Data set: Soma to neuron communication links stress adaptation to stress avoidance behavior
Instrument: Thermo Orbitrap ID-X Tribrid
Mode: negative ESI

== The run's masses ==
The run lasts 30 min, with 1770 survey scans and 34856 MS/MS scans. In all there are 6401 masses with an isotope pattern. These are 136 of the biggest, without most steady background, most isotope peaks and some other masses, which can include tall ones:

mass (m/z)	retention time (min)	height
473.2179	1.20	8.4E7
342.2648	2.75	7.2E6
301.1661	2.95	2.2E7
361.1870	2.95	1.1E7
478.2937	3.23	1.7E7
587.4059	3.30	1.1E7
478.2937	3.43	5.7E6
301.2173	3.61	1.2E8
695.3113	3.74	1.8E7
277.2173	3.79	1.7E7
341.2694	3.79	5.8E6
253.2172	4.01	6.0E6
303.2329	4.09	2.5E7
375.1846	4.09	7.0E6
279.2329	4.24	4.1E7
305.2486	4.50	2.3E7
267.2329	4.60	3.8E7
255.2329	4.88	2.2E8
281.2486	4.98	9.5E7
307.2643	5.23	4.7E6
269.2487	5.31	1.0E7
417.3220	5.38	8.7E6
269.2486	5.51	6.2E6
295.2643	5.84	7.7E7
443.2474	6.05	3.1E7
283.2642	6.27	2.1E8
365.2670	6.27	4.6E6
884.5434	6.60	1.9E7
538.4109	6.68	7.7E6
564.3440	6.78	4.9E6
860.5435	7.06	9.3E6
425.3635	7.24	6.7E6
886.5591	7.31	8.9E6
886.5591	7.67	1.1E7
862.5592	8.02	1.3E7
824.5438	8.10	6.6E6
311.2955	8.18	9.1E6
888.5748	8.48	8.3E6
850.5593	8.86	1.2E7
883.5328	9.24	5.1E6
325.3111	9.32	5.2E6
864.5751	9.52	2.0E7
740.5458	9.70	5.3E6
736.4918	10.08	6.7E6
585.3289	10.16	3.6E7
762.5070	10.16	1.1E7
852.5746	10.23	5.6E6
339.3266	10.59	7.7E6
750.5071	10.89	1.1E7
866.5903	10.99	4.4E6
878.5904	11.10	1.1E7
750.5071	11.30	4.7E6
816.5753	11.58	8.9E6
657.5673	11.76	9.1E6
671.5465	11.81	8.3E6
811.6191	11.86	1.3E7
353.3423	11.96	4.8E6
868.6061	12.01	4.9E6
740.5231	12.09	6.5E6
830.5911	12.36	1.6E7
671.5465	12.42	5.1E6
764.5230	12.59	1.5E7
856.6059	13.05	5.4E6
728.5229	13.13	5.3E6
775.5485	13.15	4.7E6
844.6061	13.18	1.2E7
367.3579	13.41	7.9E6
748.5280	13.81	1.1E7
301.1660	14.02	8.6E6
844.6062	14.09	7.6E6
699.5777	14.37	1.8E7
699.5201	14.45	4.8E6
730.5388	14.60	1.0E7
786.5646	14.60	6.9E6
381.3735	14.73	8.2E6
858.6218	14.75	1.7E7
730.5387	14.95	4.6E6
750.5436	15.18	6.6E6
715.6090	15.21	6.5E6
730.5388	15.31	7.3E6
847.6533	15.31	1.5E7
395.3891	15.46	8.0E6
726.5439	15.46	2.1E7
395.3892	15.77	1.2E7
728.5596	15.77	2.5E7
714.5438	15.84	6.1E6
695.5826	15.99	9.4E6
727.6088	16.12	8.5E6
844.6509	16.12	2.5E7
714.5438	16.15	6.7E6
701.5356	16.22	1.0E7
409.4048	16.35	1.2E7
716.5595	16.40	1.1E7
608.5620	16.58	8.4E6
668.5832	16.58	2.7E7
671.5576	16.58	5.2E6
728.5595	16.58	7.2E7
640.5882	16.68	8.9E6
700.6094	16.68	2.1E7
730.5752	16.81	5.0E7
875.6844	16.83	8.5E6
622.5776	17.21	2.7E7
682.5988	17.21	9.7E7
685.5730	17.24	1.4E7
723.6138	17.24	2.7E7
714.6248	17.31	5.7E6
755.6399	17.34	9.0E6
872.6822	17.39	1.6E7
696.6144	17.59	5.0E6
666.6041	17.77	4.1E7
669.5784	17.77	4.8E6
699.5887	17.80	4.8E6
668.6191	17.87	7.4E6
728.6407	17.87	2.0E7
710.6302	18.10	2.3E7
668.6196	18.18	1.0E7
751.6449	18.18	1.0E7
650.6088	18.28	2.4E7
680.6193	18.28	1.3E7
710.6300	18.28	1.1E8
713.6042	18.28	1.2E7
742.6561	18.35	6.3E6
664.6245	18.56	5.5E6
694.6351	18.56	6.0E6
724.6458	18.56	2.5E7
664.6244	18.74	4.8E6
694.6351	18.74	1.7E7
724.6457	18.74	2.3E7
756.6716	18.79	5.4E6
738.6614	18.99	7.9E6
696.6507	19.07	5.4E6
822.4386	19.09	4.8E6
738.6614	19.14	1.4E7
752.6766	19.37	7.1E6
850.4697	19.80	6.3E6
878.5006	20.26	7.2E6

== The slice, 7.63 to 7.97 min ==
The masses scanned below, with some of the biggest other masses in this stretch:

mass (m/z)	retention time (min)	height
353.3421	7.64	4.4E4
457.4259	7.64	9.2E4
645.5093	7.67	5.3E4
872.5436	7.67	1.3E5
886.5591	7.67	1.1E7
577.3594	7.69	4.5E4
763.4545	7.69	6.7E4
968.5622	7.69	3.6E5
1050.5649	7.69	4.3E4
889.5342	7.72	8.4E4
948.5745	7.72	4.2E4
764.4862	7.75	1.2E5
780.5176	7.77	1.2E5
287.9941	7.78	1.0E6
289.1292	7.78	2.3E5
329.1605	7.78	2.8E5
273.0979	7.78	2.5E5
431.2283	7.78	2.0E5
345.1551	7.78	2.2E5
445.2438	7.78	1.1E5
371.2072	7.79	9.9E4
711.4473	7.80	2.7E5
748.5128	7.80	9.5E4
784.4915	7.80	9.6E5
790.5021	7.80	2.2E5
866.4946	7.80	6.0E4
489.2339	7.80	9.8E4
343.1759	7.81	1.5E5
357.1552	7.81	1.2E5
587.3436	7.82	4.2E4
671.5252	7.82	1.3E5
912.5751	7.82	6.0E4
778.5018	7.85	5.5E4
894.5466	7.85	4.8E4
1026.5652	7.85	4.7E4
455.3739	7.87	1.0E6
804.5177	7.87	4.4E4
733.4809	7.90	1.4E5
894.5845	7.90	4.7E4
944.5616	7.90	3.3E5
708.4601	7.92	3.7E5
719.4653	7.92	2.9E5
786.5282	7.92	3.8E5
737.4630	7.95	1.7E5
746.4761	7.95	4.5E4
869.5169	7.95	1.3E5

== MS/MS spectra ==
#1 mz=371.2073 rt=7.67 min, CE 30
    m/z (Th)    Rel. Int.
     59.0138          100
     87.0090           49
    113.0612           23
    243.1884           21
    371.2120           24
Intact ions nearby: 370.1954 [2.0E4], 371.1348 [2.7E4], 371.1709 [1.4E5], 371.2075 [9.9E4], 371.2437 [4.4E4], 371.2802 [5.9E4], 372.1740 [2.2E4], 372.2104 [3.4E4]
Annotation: The ion is C19H31O7-. This scan alone may not settle the call. (p = 0.94) The spectrum may be mixed.
Annotated peaks: m/z 59.0138 C2H3O2-; m/z 87.0090 C3H3O3-; m/z 113.0612 C6H9O2-

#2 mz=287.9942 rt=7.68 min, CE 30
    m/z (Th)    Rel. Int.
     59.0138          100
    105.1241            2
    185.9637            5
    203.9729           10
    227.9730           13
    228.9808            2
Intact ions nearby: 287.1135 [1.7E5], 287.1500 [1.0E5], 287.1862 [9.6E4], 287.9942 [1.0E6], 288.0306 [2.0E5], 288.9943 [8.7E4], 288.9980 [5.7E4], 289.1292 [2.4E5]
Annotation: Mass differences fit C2H4O2 to 227.9730. Formula candidates: C8H8N3O5P2- 0.62. The first would be C8H9N3O5P2 as [M-H]-. Under C8H8N3O5P2-: assigned product ions: 227.9730 C6H4N3O3P2-, 203.9729 C4H4N3O3P2-, 59.0138 C2H3O2-.

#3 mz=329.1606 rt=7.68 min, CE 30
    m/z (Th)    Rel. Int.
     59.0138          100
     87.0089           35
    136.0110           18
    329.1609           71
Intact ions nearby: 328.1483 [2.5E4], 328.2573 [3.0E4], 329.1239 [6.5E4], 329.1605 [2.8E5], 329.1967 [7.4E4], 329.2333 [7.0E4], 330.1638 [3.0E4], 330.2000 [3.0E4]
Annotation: Best ion formula, uncertain: C16H25O7-. (p = 0.54).
Annotated peaks: m/z 59.0138 C2H3O2-; m/z 87.0089 C3H3O3-; m/z 329.1609 precursor

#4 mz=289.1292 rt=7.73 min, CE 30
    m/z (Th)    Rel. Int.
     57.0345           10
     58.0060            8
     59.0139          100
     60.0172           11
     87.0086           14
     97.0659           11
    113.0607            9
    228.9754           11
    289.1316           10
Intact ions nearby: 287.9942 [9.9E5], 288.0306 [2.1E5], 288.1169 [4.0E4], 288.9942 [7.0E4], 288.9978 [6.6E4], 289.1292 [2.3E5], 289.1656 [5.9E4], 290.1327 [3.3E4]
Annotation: Best ion formula, uncertain: C13H21O7-. (p = 0.80) The spectrum may be mixed.
Annotated peaks: m/z 57.0345 C3H5O-; m/z 59.0139 C2H3O2-; m/z 87.0086 C3H3O3-; m/z 97.0659 C6H9O-; m/z 113.0607 C6H9O2-; m/z 289.1316 precursor

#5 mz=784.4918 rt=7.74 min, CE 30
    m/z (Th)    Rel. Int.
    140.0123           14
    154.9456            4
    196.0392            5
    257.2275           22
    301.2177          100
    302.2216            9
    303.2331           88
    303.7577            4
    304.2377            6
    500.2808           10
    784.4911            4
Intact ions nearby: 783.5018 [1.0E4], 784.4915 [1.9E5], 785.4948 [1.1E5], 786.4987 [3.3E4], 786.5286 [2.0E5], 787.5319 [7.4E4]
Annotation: phosphatidylethanolamine; PE 20:4_20:5; C45H72NO8P; [M-H]-. Chain lengths come from the fragments; sn-positions and double-bond positions are open.
Annotated peaks: m/z 140.0123 C2H7NO4P-; m/z 257.2275 C19H29-; m/z 301.2177 C20H29O2-; m/z 303.2331 C20H31O2-; m/z 784.4911 precursor

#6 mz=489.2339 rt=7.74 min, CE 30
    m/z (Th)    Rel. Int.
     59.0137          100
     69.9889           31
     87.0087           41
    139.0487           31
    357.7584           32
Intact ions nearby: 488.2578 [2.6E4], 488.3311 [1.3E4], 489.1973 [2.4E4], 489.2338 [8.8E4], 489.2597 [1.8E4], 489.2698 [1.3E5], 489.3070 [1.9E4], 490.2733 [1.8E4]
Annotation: Best ion formula, uncertain: C23H37O11-. This scan alone may not settle the call. (p = 0.70) The spectrum may be mixed.
Annotated peaks: m/z 59.0137 C2H3O2-; m/z 87.0087 C3H3O3-

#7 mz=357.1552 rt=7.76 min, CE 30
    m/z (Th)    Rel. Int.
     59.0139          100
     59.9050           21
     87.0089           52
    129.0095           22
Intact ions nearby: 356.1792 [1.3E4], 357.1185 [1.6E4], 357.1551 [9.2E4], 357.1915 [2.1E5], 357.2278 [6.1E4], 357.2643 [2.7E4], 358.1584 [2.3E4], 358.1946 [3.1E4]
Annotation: Best ion formula, uncertain: C17H25O8-. (p = 0.75) The spectrum may be mixed.
Annotated peaks: m/z 59.0139 C2H3O2-; m/z 87.0089 C3H3O3-

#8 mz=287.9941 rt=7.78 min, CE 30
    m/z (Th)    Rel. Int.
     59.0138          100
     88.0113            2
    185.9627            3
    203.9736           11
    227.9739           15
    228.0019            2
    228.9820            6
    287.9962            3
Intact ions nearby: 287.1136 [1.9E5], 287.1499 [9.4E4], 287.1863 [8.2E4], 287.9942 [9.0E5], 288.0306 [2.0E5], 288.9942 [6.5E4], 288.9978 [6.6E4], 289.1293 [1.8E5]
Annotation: Mass differences fit C2H4O2 to 227.9739. Formula candidates: C8H8N3O5P2- 0.70; C6H11NO8PS- 0.26. The first would be C8H9N3O5P2 as [M-H]-. Under C8H8N3O5P2-: fragments: 227.9739 C6H4N3O3P2-, 203.9736 C4H4N3O3P2-, 59.0138 C2H3O2-.

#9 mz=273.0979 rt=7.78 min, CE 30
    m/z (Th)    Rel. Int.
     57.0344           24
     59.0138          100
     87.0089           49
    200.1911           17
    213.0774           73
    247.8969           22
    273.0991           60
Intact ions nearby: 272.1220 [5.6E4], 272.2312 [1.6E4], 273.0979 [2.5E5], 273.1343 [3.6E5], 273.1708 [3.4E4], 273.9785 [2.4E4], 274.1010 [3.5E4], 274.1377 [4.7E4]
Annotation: The ion is C12H17O7-. (p = 0.99).
Annotated peaks: m/z 57.0344 C3H5O-; m/z 59.0138 C2H3O2-; m/z 87.0089 C3H3O3-; m/z 213.0774 C10H13O5-; m/z 273.0991 precursor

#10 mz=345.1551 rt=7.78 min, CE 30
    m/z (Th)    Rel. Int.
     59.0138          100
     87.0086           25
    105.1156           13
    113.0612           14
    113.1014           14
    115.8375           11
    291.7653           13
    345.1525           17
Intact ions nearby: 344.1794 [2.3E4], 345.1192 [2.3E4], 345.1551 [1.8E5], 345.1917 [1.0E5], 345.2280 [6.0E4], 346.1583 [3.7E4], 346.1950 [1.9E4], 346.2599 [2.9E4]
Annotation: The ion is C16H25O8-. (p = 0.97).
Annotated peaks: m/z 59.0138 C2H3O2-; m/z 87.0086 C3H3O3-; m/z 113.0612 C6H9O2-; m/z 345.1525 precursor

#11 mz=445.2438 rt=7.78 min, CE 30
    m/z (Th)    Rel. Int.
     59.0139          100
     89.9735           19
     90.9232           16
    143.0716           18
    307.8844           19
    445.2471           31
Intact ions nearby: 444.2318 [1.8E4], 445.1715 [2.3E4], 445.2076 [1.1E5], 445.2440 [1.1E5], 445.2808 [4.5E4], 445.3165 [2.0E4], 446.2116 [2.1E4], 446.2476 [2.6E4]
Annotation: Best ion formula, uncertain: C22H37O9-. This scan alone may not settle the call. (p = 0.81) The spectrum may be mixed.
Annotated peaks: m/z 59.0139 C2H3O2-; m/z 143.0716 C7H11O3-; m/z 445.2471 precursor

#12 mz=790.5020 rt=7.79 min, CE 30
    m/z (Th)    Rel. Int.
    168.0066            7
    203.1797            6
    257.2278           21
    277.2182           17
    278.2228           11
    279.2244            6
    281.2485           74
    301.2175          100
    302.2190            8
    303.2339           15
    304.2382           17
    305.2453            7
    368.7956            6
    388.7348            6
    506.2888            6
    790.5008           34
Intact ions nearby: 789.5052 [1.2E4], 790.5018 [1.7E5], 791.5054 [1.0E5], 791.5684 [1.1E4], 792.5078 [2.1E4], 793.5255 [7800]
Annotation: Best ion formula, uncertain: C44H73NO9P-. This spectrum alone may not be enough to confirm it. (p = 0.76).
Annotated peaks: m/z 168.0066 C3H7NO5P-; m/z 203.1797 C15H23-; m/z 257.2278 C19H29-; m/z 277.2182 C18H29O2-; m/z 281.2485 C18H33O2-; m/z 301.2175 C20H29O2-; m/z 303.2339 C20H31O2-; m/z 506.2888 C24H45NO8P-; m/z 790.5008 precursor

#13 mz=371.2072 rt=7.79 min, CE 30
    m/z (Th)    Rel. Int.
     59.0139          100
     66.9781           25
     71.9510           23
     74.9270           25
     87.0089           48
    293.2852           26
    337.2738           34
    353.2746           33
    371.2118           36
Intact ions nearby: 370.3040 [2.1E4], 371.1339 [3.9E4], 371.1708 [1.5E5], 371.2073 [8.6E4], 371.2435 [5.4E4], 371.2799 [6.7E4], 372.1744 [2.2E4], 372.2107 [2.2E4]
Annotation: Best ion formula, uncertain: C19H31O7-. The spectrum may be mixed.

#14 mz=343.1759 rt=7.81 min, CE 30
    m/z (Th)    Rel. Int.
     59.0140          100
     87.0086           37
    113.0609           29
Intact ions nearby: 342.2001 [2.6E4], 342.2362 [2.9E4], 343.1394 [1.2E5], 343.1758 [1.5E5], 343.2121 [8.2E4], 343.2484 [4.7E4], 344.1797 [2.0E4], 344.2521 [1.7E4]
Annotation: The ion is C17H27O7-. (p = 0.98).
Annotated peaks: m/z 59.0140 C2H3O2-; m/z 87.0086 C3H3O3-; m/z 113.0609 C6H9O2-

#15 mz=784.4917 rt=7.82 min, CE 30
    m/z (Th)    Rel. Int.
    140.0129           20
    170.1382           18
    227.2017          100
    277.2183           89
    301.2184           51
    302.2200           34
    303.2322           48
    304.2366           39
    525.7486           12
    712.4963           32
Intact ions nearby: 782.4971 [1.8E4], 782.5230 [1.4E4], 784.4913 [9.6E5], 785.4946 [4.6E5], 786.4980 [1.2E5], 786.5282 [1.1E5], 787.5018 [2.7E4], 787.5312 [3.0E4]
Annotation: Lipid: PE 20:4_20:5 (C45H72NO8P, [M-H]-). Double-bond positions are not determined.
Annotated peaks: m/z 227.2017 C14H27O2-; m/z 303.2322 C20H31O2-

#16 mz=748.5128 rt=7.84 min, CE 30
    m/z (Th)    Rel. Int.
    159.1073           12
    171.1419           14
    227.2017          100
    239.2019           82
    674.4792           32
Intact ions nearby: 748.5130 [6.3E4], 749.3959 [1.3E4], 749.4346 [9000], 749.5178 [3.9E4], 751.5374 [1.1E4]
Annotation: Level 3: PC 14:0_15:1 | C37H72NO8P | [M+CH3COO]-.
Annotated peaks: m/z 227.2017 C14H27O2-; m/z 239.2019 C15H27O2-

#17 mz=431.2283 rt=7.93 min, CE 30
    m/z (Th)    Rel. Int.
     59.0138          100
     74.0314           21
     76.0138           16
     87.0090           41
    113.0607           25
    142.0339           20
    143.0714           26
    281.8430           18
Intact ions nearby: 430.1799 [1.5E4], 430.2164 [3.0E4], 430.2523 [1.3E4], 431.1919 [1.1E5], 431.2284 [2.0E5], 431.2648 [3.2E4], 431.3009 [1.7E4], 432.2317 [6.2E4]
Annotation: The ion is C21H35O9-. (p = 0.95).
Annotated peaks: m/z 59.0138 C2H3O2-; m/z 87.0090 C3H3O3-; m/z 113.0607 C6H9O2-; m/z 143.0714 C7H11O3-

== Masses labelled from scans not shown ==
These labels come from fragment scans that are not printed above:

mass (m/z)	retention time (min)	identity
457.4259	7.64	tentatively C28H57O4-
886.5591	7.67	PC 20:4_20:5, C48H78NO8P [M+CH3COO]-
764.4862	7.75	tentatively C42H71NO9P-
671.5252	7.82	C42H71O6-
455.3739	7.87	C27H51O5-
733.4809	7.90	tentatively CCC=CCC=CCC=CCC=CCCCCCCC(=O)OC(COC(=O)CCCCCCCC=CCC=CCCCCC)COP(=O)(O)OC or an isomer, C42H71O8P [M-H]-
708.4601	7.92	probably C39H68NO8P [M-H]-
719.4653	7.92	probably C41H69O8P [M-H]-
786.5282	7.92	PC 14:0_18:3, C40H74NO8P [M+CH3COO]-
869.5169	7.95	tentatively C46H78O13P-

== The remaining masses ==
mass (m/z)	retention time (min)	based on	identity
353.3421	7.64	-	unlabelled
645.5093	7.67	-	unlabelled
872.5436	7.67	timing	probably [M+HCOO]- of the molecule that gives 886.5591 (PC 20:4_20:5)
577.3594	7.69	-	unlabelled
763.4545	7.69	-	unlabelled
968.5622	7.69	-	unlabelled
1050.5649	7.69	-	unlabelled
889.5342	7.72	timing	probably [M+NO3]- of the molecule that gives 886.5591 (PC 20:4_20:5)
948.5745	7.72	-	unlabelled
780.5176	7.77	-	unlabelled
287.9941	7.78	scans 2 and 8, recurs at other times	unlabelled (perhaps background, or a peak's tail)
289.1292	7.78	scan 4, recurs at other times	tentatively C13H21O7- (the spectrum may be mixed) (perhaps background, or a peak's tail)
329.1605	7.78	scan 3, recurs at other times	tentatively C16H25O7- (perhaps background, or a peak's tail)
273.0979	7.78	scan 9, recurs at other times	C12H17O7- (perhaps background, or a peak's tail)
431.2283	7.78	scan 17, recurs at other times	C21H35O9- (perhaps background, or a peak's tail)
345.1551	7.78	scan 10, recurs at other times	C16H25O8- (perhaps background, or a peak's tail)
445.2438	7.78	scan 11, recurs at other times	tentatively C22H37O9- (the spectrum may be mixed) (perhaps background, or a peak's tail)
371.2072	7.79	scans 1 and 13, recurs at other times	probably C19H31O7- (the spectrum may be mixed) (perhaps background, or a peak's tail)
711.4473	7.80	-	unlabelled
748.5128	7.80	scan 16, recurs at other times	PC 14:0_15:1, C37H72NO8P [M+CH3COO]- (perhaps background, or a peak's tail)
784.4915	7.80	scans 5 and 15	PE 20:4_20:5, C45H72NO8P [M-H]-
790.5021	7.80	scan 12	tentatively C44H73NO9P-
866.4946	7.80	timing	probably [M-H+CH3COONa]- of the molecule that gives 784.4915 (PE 20:4_20:5)
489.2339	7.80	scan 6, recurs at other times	tentatively C23H37O11- (the spectrum may be mixed) (perhaps background, or a peak's tail)
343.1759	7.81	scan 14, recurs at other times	C17H27O7- (perhaps background, or a peak's tail)
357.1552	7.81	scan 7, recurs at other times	tentatively C17H25O8- (the spectrum may be mixed) (perhaps background, or a peak's tail)
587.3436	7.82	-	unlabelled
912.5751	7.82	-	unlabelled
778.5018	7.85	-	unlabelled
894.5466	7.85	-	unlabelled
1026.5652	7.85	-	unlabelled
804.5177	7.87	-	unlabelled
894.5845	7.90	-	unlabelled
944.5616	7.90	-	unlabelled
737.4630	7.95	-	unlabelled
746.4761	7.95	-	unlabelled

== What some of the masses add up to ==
- At 7.67 min, 3 masses probably come from one molecule, PC 20:4_20:5 (C48H78NO8P): 886.5591 [M+CH3COO]-, 872.5436 [M+HCOO]- and 889.5342 [M+NO3]-.
- At 7.80 min, 2 masses probably come from one molecule, PE 20:4_20:5 (C45H72NO8P): 784.4915 [M-H]- and 866.4946 [M-H+CH3COONa]-.